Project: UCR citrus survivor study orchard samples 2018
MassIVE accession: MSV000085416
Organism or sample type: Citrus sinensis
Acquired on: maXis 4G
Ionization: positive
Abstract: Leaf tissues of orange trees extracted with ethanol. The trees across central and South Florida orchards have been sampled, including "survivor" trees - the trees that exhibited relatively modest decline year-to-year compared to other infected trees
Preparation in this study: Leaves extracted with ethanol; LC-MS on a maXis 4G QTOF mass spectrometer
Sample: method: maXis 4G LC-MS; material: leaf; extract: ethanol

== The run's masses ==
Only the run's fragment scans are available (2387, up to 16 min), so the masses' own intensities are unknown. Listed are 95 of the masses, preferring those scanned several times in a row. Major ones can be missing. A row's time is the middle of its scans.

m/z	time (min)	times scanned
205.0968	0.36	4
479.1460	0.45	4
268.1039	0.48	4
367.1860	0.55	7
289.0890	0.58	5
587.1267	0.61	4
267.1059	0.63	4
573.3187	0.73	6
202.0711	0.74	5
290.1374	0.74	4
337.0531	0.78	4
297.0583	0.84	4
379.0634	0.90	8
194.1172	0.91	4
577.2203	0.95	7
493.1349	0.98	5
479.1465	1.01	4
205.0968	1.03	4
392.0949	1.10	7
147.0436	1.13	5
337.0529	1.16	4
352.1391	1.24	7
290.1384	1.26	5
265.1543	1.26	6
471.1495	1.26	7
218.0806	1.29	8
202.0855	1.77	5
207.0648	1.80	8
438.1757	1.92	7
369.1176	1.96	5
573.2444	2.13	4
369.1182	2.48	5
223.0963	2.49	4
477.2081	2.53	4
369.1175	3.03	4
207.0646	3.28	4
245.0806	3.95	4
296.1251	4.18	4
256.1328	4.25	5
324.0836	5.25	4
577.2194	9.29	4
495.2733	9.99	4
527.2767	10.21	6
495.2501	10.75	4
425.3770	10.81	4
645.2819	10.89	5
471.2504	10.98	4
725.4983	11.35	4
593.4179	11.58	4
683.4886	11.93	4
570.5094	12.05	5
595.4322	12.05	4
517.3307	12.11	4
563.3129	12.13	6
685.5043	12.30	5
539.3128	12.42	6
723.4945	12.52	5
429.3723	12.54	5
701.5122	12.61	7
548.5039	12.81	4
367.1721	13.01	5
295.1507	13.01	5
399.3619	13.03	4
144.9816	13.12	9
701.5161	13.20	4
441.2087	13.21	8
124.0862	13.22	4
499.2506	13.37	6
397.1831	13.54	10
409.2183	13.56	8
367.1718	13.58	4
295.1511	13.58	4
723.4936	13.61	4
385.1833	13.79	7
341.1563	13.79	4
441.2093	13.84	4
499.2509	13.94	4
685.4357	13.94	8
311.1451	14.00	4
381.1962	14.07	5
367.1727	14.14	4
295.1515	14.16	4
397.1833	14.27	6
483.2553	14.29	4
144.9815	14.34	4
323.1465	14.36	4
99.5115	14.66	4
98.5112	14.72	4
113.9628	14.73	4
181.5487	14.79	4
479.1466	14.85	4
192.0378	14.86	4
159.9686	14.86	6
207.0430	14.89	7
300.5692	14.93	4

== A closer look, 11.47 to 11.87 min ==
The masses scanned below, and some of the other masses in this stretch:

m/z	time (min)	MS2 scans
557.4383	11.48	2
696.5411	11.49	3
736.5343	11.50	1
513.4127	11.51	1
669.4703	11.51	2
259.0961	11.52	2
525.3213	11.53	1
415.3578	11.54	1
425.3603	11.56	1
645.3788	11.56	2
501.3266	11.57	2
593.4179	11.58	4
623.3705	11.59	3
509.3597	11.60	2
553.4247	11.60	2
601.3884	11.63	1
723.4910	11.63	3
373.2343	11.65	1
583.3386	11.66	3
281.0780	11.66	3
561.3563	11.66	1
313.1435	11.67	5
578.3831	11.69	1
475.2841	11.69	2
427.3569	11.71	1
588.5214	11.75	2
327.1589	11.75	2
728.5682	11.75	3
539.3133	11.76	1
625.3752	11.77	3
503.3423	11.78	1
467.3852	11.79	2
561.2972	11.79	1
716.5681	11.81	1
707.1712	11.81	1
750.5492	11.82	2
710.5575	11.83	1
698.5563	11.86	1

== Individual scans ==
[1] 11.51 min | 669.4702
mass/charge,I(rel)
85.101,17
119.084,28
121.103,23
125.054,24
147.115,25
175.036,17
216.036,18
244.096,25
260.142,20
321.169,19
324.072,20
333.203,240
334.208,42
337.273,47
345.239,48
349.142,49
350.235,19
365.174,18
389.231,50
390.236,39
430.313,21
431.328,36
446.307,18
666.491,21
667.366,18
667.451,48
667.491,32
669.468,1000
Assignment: Small ions: 119.084 C9H11+, 85.101 C6H13+.

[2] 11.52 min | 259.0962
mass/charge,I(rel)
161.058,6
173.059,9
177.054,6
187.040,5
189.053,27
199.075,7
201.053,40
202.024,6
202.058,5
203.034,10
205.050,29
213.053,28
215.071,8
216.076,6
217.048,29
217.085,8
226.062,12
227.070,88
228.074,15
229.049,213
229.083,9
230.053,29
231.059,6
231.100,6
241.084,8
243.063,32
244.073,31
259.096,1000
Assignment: The ion is C15H15O4+. Confidence 1.00.
Fragment ions: 173.059: C11H9O2+; 189.053: C11H9O3+; 201.053: C12H9O3+; 213.053: C13H9O3+; 217.048: C12H9O4+; 227.070: C14H11O3+; 229.049: C13H9O4+; 243.063: C14H11O4+; 259.096: precursor

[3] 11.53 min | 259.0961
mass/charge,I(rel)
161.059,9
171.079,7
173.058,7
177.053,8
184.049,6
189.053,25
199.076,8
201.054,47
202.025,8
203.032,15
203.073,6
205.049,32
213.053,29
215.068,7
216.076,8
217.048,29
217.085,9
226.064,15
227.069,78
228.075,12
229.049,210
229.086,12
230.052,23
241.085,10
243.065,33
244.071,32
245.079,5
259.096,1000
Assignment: The ion is C15H15O4+. Confidence 1.00. Class: Coumarins and derivatives.
Fragment ions: 161.059: C10H9O2+; 189.053: C11H9O3+; 201.054: C12H9O3+; 203.032: C11H7O4+; 205.049: C11H9O4+; 213.053: C13H9O3+; 217.048: C12H9O4+; 217.085: C13H13O3+; 227.069: C14H11O3+; 229.049: C13H9O4+; 229.086: C14H13O3+; 241.085: C15H13O3+; 243.065: C14H11O4+; 244.071: C14H12O4+•; 259.096: precursor

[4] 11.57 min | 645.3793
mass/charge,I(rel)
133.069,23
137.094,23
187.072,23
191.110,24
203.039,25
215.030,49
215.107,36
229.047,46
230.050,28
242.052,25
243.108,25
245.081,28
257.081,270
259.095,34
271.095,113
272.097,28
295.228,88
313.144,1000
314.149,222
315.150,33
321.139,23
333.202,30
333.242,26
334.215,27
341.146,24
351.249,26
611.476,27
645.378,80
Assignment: No confident match or formula.

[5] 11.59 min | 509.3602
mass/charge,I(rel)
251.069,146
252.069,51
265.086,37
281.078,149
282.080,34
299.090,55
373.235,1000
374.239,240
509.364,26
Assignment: Tentative composition C31H50NaO4+. Confidence 0.66.
Fragment ions: 373.235: C23H33O4+

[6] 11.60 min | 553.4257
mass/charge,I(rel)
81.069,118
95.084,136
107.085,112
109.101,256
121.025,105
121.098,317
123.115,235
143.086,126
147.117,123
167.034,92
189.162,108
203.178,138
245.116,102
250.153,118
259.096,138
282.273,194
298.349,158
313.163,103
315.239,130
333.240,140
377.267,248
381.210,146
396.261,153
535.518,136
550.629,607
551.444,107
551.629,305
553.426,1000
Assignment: Small ions: 109.101 C8H13+, 107.085 C8H11+, 81.069 C6H9+.

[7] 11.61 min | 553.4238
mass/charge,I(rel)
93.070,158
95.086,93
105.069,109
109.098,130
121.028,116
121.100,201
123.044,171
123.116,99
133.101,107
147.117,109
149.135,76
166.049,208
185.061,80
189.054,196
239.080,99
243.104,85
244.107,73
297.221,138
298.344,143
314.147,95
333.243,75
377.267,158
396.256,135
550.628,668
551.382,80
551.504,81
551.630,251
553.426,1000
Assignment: Small ions: 133.101 C10H13+, 123.044 C7H7O2+, 121.100 C9H13+, 105.069 C8H9+, 93.070 C7H9+.

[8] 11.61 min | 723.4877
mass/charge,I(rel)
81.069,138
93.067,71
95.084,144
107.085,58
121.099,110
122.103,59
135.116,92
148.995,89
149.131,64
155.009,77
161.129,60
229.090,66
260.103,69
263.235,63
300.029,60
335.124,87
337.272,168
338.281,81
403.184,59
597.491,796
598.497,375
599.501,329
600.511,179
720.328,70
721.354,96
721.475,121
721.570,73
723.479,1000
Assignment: Small ions: 135.116 C10H15+, 107.085 C8H11+.

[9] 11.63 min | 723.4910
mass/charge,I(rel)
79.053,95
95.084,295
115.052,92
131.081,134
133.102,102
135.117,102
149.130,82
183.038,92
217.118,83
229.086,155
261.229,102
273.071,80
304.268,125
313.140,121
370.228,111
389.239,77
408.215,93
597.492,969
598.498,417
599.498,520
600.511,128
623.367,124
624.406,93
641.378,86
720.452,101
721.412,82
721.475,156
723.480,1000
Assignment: Tentative composition C41H72O8P+. A better scan would help confirm this.

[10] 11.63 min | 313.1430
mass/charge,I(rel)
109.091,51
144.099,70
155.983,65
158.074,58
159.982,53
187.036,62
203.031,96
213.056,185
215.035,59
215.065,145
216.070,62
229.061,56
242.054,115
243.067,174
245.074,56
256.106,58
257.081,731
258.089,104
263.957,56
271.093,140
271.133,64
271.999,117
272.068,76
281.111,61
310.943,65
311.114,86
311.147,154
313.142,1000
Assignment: Ion C19H21O4+, likely [M+H]+ of C19H20O4; structure open.

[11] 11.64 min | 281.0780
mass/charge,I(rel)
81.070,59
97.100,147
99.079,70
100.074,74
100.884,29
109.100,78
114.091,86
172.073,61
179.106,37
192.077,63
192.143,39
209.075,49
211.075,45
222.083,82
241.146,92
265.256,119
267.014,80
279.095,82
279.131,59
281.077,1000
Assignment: Small ions: 114.091 C6H12NO+, 109.100 C8H13+, 97.100 C7H13+.

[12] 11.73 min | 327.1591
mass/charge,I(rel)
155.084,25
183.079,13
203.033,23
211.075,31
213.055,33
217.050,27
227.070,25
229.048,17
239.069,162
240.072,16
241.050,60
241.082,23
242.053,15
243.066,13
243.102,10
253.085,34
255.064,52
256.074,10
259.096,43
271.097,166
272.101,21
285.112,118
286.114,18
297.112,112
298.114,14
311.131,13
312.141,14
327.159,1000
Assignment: Ion C20H23O4+, likely [M+H]+ of C20H22O4; structure open.

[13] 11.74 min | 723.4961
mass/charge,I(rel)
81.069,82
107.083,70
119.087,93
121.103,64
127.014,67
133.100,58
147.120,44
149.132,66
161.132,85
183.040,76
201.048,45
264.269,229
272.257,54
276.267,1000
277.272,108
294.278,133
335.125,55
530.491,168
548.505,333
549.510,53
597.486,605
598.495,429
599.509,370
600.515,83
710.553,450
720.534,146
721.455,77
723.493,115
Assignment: The ion is C41H72O8P+. A better scan would help confirm this. Much of the strong signal is not assigned to this ion.

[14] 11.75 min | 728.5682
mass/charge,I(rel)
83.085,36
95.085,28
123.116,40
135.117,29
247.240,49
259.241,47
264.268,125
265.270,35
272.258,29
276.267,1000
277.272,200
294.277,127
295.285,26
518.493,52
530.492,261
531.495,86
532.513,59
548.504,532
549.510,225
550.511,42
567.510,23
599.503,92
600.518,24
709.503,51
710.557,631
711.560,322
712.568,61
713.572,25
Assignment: [M+H]+ of HexCer 35:2;O3, C41H77NO9. Confidence 0.97.
Fragment ions: 247.240: C18H31+; 259.241: C19H31+; 264.268: C18H34N+; 276.267: C19H34N+; 294.277: C19H36NO+; 711.560: C41H77NO8+•

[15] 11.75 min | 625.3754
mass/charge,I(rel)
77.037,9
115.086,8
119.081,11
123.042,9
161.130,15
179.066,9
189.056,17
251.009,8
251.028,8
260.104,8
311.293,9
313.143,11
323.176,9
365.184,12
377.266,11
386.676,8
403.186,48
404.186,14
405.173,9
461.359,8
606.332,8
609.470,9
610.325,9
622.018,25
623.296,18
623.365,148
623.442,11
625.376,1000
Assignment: Small ions: 119.081 C4H11N2O2+, 115.086 C5H11N2O+.

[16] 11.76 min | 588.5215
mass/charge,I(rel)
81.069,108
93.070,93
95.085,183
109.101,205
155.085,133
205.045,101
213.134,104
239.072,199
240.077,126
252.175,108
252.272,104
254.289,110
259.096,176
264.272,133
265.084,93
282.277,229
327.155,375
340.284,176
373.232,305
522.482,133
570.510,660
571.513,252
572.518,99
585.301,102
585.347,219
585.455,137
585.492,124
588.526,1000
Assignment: Mass differences fit H2O to 570.510. Small ions: 109.101 C8H13+, 95.085 C7H11+, 81.069 C6H9+.

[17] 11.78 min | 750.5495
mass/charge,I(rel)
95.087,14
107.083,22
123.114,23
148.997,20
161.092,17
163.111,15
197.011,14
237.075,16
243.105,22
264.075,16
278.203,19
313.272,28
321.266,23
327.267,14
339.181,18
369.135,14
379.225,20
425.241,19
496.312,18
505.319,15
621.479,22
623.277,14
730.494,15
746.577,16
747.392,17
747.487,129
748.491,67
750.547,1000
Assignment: Elutes with scan 14, and the two masses fit one molecule, C41H77NO9, as [M+H]+ there and [M+Na]+ here. So this ion is probably C41H77NNaO9+.

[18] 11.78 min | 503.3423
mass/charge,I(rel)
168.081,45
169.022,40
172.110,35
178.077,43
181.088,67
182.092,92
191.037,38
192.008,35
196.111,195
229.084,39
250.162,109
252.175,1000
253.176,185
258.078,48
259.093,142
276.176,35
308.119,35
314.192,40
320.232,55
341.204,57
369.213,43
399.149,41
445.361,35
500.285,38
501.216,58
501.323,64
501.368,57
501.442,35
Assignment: Tentative composition C36H43N2+. A better scan would help confirm this.

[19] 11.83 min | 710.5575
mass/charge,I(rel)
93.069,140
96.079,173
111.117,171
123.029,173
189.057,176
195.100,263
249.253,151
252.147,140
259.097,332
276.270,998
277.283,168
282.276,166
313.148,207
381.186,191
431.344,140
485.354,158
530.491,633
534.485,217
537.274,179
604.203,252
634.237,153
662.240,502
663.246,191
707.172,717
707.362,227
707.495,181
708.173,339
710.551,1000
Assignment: The ion is C41H76NO8+. A better scan would help confirm this.

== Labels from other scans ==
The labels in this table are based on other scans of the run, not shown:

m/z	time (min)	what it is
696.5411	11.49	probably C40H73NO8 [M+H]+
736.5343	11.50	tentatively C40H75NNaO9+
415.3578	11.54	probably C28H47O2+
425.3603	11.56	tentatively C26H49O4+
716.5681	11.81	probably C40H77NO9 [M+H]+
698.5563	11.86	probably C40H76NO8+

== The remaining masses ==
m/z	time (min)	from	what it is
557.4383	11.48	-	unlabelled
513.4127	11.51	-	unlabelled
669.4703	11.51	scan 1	unlabelled
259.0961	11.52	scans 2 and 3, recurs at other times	C15H15O4+ (perhaps background, or a peak's tail)
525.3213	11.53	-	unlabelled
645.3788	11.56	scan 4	unlabelled
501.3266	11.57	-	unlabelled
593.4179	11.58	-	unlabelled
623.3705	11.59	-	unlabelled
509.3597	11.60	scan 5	tentatively C31H50NaO4+
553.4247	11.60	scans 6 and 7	unlabelled
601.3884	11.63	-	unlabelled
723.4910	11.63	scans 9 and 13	tentatively C41H72O8P+
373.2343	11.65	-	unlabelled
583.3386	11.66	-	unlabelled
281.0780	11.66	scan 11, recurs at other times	unlabelled (perhaps background, or a peak's tail)
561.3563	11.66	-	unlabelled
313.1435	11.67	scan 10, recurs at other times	probably C19H20O4 [M+H]+ (perhaps background, or a peak's tail)
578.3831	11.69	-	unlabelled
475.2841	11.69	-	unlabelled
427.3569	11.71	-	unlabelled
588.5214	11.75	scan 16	unlabelled
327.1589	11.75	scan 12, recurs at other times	probably C20H22O4 [M+H]+ (perhaps background, or a peak's tail)
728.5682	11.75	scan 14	HexCer 35:2;O3, C41H77NO9 [M+H]+
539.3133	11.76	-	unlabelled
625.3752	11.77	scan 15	unlabelled
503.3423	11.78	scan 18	tentatively C36H43N2+
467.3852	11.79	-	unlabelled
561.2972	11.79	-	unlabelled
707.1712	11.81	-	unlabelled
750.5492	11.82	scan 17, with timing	probably [M+Na]+ of the molecule that gives 728.5682 (HexCer 35:2;O3)
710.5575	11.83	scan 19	probably C41H76NO8+

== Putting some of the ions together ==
- At 11.75 min, 2 masses probably come from one molecule, HexCer 35:2;O3 (C41H77NO9): 728.5682 [M+H]+ and 750.5492 [M+Na]+.